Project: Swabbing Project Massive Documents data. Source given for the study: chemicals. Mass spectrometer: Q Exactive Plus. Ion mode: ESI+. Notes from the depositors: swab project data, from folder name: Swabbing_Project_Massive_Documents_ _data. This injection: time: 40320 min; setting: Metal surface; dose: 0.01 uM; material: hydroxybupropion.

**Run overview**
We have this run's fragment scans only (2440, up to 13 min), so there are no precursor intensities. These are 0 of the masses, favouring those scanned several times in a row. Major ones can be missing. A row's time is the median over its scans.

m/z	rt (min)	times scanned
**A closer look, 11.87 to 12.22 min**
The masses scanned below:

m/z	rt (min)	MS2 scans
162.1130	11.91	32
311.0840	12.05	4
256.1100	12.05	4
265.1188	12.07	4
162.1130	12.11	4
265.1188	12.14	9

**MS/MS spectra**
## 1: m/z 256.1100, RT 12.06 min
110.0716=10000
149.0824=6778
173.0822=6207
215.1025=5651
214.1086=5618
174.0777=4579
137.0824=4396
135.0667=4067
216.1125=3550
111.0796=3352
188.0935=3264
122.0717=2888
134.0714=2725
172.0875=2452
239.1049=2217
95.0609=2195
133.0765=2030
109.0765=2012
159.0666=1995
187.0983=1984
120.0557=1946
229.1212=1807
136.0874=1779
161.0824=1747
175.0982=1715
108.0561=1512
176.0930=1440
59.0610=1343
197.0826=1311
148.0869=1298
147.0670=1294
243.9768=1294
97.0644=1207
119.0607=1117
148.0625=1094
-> Probably not a sample metabolite as such: magnesium adduct ion, MgC18H16+. Confidence 0.51.

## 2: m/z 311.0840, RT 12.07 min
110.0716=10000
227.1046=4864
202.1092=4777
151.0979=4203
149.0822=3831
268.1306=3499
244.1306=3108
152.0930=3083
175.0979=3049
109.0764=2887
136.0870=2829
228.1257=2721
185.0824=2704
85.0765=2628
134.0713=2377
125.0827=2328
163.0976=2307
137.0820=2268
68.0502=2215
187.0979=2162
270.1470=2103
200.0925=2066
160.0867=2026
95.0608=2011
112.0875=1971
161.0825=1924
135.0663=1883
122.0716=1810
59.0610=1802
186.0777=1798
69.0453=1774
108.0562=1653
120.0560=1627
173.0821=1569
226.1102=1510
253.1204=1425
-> Low-mass fragments fit 109.0764 C6H9N2+, 95.0608 C5H7N2+, 85.0765 C4H9N2+, 69.0453 C3H5N2+, 68.0502 C4H6N+, 59.0610 C2H7N2+.

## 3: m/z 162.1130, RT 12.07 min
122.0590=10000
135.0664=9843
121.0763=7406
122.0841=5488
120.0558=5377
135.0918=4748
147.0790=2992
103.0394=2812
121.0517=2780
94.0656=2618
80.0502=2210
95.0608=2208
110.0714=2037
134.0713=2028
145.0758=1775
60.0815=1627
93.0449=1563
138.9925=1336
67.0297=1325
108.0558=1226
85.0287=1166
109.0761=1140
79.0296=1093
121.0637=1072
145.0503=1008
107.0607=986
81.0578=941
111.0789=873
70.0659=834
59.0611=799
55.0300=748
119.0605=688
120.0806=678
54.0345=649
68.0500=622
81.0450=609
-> Composition C7H16NO3+; not identified further. This scan alone may not settle the call.

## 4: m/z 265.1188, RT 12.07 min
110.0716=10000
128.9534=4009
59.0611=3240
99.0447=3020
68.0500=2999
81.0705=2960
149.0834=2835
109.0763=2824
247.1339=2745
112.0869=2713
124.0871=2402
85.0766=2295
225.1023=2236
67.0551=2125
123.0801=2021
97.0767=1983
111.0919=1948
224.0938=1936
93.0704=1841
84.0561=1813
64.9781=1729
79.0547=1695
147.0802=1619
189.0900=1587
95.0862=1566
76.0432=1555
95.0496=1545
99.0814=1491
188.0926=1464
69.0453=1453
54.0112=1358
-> Tentative composition C13H17N2O4+. Confidence 0.58.
Peaks: 59.0611 C2H7N2+; 67.0551 C5H7+; 68.0500 C4H6N+; 69.0453 C3H5N2+; 79.0547 C6H7+; 81.0705 C6H9+; 85.0766 C4H9N2+; 93.0704 C7H9+; 95.0496 C6H7O+; 95.0862 C7H11+; 97.0767 C5H9N2+; 99.0447 C5H7O2+; 99.0814 C6H11O+; 109.0763 C6H9N2+; 111.0919 C6H11N2+; 123.0801 C8H11O+; 147.0802 C10H11O+; 149.0834 C9H11NO+•; 188.0926 C8H14NO4+ loss of C5H3N; 189.0900 C12H13O2+ loss of CH4N2O2
Candidates for C13H16N2O4 [M+H]+, with the chance of each: 0.13 CCOC(=O)C1C(=O)C(=[N+]=[N-])C(=O)C2CCCCC21; 0.04 Cc1cc(C(C)NCc2cc(C(=O)O)no2)c(C)o1; 0.03 Cc1cc(C(C)NCc2ccc([N+](=O)[O-])o2)c(C)o1; 0.80 none of these

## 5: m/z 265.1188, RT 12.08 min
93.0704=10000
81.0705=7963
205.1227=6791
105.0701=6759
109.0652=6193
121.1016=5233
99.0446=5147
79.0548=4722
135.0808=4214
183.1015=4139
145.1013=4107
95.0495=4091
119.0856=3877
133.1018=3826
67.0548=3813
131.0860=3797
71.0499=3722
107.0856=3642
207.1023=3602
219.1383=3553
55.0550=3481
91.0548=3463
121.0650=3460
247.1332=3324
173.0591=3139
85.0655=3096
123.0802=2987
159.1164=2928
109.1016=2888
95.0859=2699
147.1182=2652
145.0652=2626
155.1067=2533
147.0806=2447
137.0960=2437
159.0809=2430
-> Tentative composition C13H17N2O4+. This scan alone may not settle the call. Confidence 0.85.
Peaks: 55.0550 C4H7+; 67.0548 C5H7+; 71.0499 C4H7O+; 79.0548 C6H7+; 81.0705 C6H9+; 85.0655 C5H9O+; 91.0548 C7H7+; 93.0704 C7H9+; 95.0495 C6H7O+; 95.0859 C7H11+; 99.0446 C5H7O2+; 105.0701 C8H9+; 107.0856 C8H11+; 109.0652 C7H9O+; 109.1016 C8H13+; 119.0856 C9H11+; 121.0650 C8H9O+; 123.0802 C8H11O+; 131.0860 C10H11+; 133.1018 C10H13+; 135.0808 C9H11O+; 137.0960 C9H13O+; 145.0652 C10H9O+; 145.1013 C11H13+; 147.0806 C10H11O+; 147.1182 C11H15+; 155.1067 C9H15O2+; 159.0809 C11H11O+; 159.1164 C12H15+; 173.0591 C11H9O2+ loss of C2H8N2O2; 183.1015 C10H15O3+ loss of C3H2N2O; 207.1023 C12H15O3+ loss of CH2N2O

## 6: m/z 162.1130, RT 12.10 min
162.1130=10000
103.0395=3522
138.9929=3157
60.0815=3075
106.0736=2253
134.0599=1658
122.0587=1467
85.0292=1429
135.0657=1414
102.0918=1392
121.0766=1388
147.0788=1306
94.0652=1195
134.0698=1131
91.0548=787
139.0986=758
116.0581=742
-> Composition C7H16NO3+; not identified further.

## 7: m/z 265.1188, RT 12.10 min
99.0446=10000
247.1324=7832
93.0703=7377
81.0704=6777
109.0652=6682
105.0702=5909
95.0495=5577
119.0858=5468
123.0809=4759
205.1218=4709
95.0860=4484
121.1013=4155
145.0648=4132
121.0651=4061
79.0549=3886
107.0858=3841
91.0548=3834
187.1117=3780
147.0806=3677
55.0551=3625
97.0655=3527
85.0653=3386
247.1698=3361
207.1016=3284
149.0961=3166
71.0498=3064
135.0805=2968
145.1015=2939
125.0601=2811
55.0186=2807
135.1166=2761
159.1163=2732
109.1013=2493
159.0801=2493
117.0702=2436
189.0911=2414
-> Tentative composition C13H17N2O4+. This scan alone may not settle the call. Confidence 0.85.
Peaks: 55.0186 C3H3O+; 55.0551 C4H7+; 71.0498 C4H7O+; 79.0549 C6H7+; 81.0704 C6H9+; 85.0653 C5H9O+; 91.0548 C7H7+; 93.0703 C7H9+; 95.0495 C6H7O+; 95.0860 C7H11+; 97.0655 C6H9O+; 99.0446 C5H7O2+; 105.0702 C8H9+; 107.0858 C8H11+; 109.0652 C7H9O+; 109.1013 C8H13+; 117.0702 C9H9+; 119.0858 C9H11+; 121.0651 C8H9O+; 123.0809 C8H11O+; 125.0601 C7H9O2+; 135.0805 C9H11O+; 135.1166 C10H15+; 145.0648 C10H9O+; 145.1015 C11H13+; 147.0806 C10H11O+; 149.0961 C10H13O+; 159.0801 C11H11O+; 159.1163 C12H15+; 189.0911 C12H13O2+ loss of CH4N2O2; 207.1016 C12H15O3+ loss of CH2N2O

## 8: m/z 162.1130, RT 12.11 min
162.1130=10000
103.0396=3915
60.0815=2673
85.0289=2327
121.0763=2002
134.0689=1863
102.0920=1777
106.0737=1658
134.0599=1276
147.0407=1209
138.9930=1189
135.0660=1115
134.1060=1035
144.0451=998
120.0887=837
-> Composition C7H16NO3+; not identified further.

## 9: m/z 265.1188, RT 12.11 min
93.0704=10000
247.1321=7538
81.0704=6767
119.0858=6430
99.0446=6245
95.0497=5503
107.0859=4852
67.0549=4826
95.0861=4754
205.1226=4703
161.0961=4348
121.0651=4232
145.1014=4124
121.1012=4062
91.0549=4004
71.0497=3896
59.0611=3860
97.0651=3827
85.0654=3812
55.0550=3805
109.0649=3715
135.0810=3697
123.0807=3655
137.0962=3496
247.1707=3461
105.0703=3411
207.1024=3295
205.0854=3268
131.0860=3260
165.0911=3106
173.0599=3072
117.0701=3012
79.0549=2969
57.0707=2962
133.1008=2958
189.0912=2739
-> Tentative composition C13H17N2O4+. This scan alone may not settle the call. Confidence 0.85.
Peaks: 55.0550 C4H7+; 57.0707 C4H9+; 59.0611 C2H7N2+; 67.0549 C5H7+; 71.0497 C4H7O+; 79.0549 C6H7+; 81.0704 C6H9+; 85.0654 C5H9O+; 91.0549 C7H7+; 93.0704 C7H9+; 95.0497 C6H7O+; 95.0861 C7H11+; 97.0651 C6H9O+; 99.0446 C5H7O2+; 105.0703 C8H9+; 107.0859 C8H11+; 109.0649 C7H9O+; 117.0701 C9H9+; 119.0858 C9H11+; 121.0651 C8H9O+; 123.0807 C8H11O+; 131.0860 C10H11+; 133.1008 C10H13+; 135.0810 C9H11O+; 137.0962 C9H13O+; 145.1014 C11H13+; 161.0961 C11H13O+; 165.0911 C10H13O2+; 173.0599 C11H9O2+ loss of C2H8N2O2; 189.0912 C12H13O2+ loss of CH4N2O2; 205.0854 C12H13O3+ loss of CH4N2O; 207.1024 C12H15O3+ loss of CH2N2O

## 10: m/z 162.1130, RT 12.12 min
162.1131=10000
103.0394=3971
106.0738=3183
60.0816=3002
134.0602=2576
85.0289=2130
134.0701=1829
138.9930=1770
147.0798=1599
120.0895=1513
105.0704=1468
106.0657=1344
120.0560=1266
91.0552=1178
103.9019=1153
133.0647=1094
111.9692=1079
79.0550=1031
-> Composition C7H16NO3+; not identified further.

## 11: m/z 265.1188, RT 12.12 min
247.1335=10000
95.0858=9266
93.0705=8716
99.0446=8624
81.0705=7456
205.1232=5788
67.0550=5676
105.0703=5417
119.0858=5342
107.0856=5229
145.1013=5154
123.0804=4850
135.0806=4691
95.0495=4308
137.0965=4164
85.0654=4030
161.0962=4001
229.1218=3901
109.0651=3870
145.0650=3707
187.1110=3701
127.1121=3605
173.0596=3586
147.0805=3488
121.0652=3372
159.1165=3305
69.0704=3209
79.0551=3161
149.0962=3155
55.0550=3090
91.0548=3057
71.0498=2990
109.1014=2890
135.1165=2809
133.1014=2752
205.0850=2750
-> Tentative composition C13H17N2O4+. This scan alone may not settle the call. Confidence 0.85.
Peaks: 55.0550 C4H7+; 67.0550 C5H7+; 69.0704 C5H9+; 71.0498 C4H7O+; 79.0551 C6H7+; 81.0705 C6H9+; 85.0654 C5H9O+; 91.0548 C7H7+; 93.0705 C7H9+; 95.0495 C6H7O+; 95.0858 C7H11+; 99.0446 C5H7O2+; 105.0703 C8H9+; 107.0856 C8H11+; 109.0651 C7H9O+; 109.1014 C8H13+; 119.0858 C9H11+; 121.0652 C8H9O+; 123.0804 C8H11O+; 133.1014 C10H13+; 135.0806 C9H11O+; 135.1165 C10H15+; 137.0965 C9H13O+; 145.0650 C10H9O+; 145.1013 C11H13+; 147.0805 C10H11O+; 149.0962 C10H13O+; 159.1165 C12H15+; 161.0962 C11H13O+; 173.0596 C11H9O2+ loss of C2H8N2O2; 205.0850 C12H13O3+ loss of CH4N2O

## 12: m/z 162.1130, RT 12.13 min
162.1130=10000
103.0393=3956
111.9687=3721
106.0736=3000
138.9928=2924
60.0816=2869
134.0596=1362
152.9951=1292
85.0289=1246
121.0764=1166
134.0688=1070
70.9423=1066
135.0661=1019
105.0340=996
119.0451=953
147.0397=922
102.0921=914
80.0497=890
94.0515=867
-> Composition C7H16NO3+; not identified further.

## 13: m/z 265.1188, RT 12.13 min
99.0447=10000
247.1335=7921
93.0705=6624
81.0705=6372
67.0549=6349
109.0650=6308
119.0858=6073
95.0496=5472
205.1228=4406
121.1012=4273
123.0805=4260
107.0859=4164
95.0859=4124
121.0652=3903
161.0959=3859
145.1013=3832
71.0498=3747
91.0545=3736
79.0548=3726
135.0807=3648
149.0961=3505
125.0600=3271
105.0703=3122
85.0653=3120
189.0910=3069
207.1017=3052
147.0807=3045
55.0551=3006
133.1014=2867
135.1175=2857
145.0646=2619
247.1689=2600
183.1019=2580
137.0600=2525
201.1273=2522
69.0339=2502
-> Tentative composition C13H17N2O4+. This scan alone may not settle the call. Confidence 0.83.
Peaks: 55.0551 C4H7+; 67.0549 C5H7+; 69.0339 C4H5O+; 71.0498 C4H7O+; 79.0548 C6H7+; 81.0705 C6H9+; 85.0653 C5H9O+; 91.0545 C7H7+; 93.0705 C7H9+; 95.0496 C6H7O+; 95.0859 C7H11+; 99.0447 C5H7O2+; 105.0703 C8H9+; 107.0859 C8H11+; 109.0650 C7H9O+; 119.0858 C9H11+; 121.0652 C8H9O+; 123.0805 C8H11O+; 125.0600 C7H9O2+; 133.1014 C10H13+; 135.0807 C9H11O+; 135.1175 C10H15+; 137.0600 C8H9O2+; 145.0646 C10H9O+; 145.1013 C11H13+; 147.0807 C10H11O+; 149.0961 C10H13O+; 161.0959 C11H13O+; 183.1019 C10H15O3+ loss of C3H2N2O; 189.0910 C12H13O2+ loss of CH4N2O2; 207.1017 C12H15O3+ loss of CH2N2O
Candidates for C13H16N2O4 [M+H]+, with the chance of each: 0.17 Phenylacetylglutamine, NC(=O)CCC(NC(=O)Cc1ccccc1)C(=O)O; 0.83 none of these

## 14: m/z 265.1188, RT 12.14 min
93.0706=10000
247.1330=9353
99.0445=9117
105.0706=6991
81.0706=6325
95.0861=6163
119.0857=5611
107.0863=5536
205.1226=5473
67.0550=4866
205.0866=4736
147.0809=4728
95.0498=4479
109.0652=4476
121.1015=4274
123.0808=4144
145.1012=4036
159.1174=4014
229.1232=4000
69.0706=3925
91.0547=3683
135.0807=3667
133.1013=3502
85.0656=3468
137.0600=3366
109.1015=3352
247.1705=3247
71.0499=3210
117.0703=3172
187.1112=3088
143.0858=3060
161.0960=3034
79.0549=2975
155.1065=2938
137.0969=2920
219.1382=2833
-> Tentative composition C13H17N2O4+. This scan alone may not settle the call. Confidence 0.83.
Peaks: 67.0550 C5H7+; 69.0706 C5H9+; 71.0499 C4H7O+; 79.0549 C6H7+; 81.0706 C6H9+; 85.0656 C5H9O+; 91.0547 C7H7+; 93.0706 C7H9+; 95.0498 C6H7O+; 95.0861 C7H11+; 99.0445 C5H7O2+; 105.0706 C8H9+; 107.0863 C8H11+; 109.0652 C7H9O+; 109.1015 C8H13+; 117.0703 C9H9+; 119.0857 C9H11+; 123.0808 C8H11O+; 133.1013 C10H13+; 135.0807 C9H11O+; 137.0600 C8H9O2+; 137.0969 C9H13O+; 143.0858 C11H11+; 145.1012 C11H13+; 147.0809 C10H11O+; 155.1065 C9H15O2+; 159.1174 C12H15+; 161.0960 C11H13O+; 205.0866 C12H13O3+ loss of CH4N2O
Candidates for C13H16N2O4 [M+H]+, with the chance of each: 0.17 Phenylacetylglutamine, NC(=O)CCC(NC(=O)Cc1ccccc1)C(=O)O; 0.83 none of these

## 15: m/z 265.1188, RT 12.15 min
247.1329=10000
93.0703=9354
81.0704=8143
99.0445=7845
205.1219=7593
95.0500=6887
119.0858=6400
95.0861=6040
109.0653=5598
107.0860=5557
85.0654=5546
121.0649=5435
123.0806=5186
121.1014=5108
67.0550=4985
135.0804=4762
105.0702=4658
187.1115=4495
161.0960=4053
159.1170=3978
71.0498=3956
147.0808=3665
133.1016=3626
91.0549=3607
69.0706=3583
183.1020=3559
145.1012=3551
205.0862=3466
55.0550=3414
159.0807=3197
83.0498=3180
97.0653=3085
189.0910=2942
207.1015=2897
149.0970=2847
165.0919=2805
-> Tentative composition C13H17N2O4+. This scan alone may not settle the call. Confidence 0.83.
Peaks: 55.0550 C4H7+; 67.0550 C5H7+; 69.0706 C5H9+; 71.0498 C4H7O+; 81.0704 C6H9+; 83.0498 C5H7O+; 85.0654 C5H9O+; 91.0549 C7H7+; 93.0703 C7H9+; 95.0500 C6H7O+; 95.0861 C7H11+; 97.0653 C6H9O+; 99.0445 C5H7O2+; 105.0702 C8H9+; 107.0860 C8H11+; 109.0653 C7H9O+; 119.0858 C9H11+; 121.0649 C8H9O+; 123.0806 C8H11O+; 133.1016 C10H13+; 135.0804 C9H11O+; 145.1012 C11H13+; 147.0808 C10H11O+; 149.0970 C10H13O+; 159.0807 C11H11O+; 159.1170 C12H15+; 161.0960 C11H13O+; 165.0919 C10H13O2+; 183.1020 C10H15O3+ loss of C3H2N2O; 189.0910 C12H13O2+ loss of CH4N2O2; 205.0862 C12H13O3+ loss of CH4N2O; 207.1015 C12H15O3+ loss of CH2N2O
Candidates for C13H16N2O4 [M+H]+, with the chance of each: 0.17 Phenylacetylglutamine, NC(=O)CCC(NC(=O)Cc1ccccc1)C(=O)O; 0.83 none of these

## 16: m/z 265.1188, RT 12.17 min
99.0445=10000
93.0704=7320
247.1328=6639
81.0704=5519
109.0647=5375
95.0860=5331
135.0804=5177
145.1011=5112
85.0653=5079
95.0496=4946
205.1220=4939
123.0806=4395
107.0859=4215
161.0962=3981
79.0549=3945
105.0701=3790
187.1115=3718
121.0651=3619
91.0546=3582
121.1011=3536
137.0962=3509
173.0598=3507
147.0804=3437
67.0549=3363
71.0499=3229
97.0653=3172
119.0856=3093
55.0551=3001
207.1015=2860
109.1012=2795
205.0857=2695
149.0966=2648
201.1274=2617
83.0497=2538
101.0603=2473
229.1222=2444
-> Tentative composition C13H17N2O4+. This scan alone may not settle the call. Confidence 0.83.
Peaks: 55.0551 C4H7+; 67.0549 C5H7+; 71.0499 C4H7O+; 79.0549 C6H7+; 81.0704 C6H9+; 83.0497 C5H7O+; 85.0653 C5H9O+; 91.0546 C7H7+; 93.0704 C7H9+; 95.0496 C6H7O+; 95.0860 C7H11+; 97.0653 C6H9O+; 99.0445 C5H7O2+; 101.0603 C5H9O2+; 105.0701 C8H9+; 107.0859 C8H11+; 109.0647 C7H9O+; 109.1012 C8H13+; 119.0856 C9H11+; 121.0651 C8H9O+; 123.0806 C8H11O+; 135.0804 C9H11O+; 137.0962 C9H13O+; 145.1011 C11H13+; 147.0804 C10H11O+; 149.0966 C10H13O+; 161.0962 C11H13O+; 173.0598 C11H9O2+ loss of C2H8N2O2; 205.0857 C12H13O3+ loss of CH4N2O; 207.1015 C12H15O3+ loss of CH2N2O
Candidates for C13H16N2O4 [M+H]+, with the chance of each: 0.17 Phenylacetylglutamine, NC(=O)CCC(NC(=O)Cc1ccccc1)C(=O)O; 0.83 none of these

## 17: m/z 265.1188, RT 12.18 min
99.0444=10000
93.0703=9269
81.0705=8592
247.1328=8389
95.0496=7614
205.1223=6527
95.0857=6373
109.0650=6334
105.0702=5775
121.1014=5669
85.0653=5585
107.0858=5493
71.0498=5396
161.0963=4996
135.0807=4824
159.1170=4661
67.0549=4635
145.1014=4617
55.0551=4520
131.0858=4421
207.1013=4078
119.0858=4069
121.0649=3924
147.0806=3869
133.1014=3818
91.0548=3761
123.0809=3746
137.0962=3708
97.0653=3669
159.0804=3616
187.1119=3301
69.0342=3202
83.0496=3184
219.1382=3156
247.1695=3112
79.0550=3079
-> Tentative composition C13H17N2O4+. This scan alone may not settle the call. Confidence 0.83.
Peaks: 55.0551 C4H7+; 67.0549 C5H7+; 69.0342 C4H5O+; 71.0498 C4H7O+; 79.0550 C6H7+; 81.0705 C6H9+; 83.0496 C5H7O+; 85.0653 C5H9O+; 91.0548 C7H7+; 93.0703 C7H9+; 95.0496 C6H7O+; 95.0857 C7H11+; 97.0653 C6H9O+; 99.0444 C5H7O2+; 105.0702 C8H9+; 107.0858 C8H11+; 109.0650 C7H9O+; 119.0858 C9H11+; 121.0649 C8H9O+; 123.0809 C8H11O+; 131.0858 C10H11+; 133.1014 C10H13+; 135.0807 C9H11O+; 137.0962 C9H13O+; 145.1014 C11H13+; 147.0806 C10H11O+; 159.0804 C11H11O+; 159.1170 C12H15+; 161.0963 C11H13O+; 207.1013 C12H15O3+ loss of CH2N2O
Candidates for C13H16N2O4 [M+H]+, with the chance of each: 0.17 Phenylacetylglutamine, NC(=O)CCC(NC(=O)Cc1ccccc1)C(=O)O; 0.83 none of these

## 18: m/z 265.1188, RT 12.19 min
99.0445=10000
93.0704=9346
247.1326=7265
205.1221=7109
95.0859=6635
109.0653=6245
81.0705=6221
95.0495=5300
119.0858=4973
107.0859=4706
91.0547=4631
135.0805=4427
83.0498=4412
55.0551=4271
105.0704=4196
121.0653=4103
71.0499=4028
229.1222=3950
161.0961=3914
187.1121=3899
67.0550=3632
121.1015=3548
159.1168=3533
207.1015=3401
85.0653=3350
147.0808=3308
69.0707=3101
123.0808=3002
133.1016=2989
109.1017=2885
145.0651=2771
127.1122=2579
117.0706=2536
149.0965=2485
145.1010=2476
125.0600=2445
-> Tentative composition C13H17N2O4+. This scan alone may not settle the call. Confidence 0.83.
Peaks: 55.0551 C4H7+; 67.0550 C5H7+; 69.0707 C5H9+; 71.0499 C4H7O+; 81.0705 C6H9+; 83.0498 C5H7O+; 85.0653 C5H9O+; 91.0547 C7H7+; 93.0704 C7H9+; 95.0495 C6H7O+; 95.0859 C7H11+; 99.0445 C5H7O2+; 105.0704 C8H9+; 107.0859 C8H11+; 109.0653 C7H9O+; 109.1017 C8H13+; 117.0706 C9H9+; 119.0858 C9H11+; 121.0653 C8H9O+; 123.0808 C8H11O+; 125.0600 C7H9O2+; 133.1016 C10H13+; 135.0805 C9H11O+; 145.0651 C10H9O+; 145.1010 C11H13+; 147.0808 C10H11O+; 149.0965 C10H13O+; 159.1168 C12H15+; 161.0961 C11H13O+; 207.1015 C12H15O3+ loss of CH2N2O
Candidates for C13H16N2O4 [M+H]+, with the chance of each: 0.17 Phenylacetylglutamine, NC(=O)CCC(NC(=O)Cc1ccccc1)C(=O)O; 0.83 none of these

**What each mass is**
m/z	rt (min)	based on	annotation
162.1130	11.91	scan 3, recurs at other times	probably C7H16NO3+ (perhaps background, or a peak's tail)
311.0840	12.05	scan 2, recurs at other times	not assigned (perhaps background, or a peak's tail)
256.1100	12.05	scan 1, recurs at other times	probably a magnesium adduct ion (perhaps background, or a peak's tail)
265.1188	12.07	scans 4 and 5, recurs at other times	tentatively C13H17N2O4+ (perhaps background, or a peak's tail)
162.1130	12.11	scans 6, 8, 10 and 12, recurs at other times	probably C7H16NO3+ (perhaps background, or a peak's tail)
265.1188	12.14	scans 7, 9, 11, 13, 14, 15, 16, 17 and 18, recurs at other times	tentatively C13H17N2O4+ (perhaps background, or a peak's tail)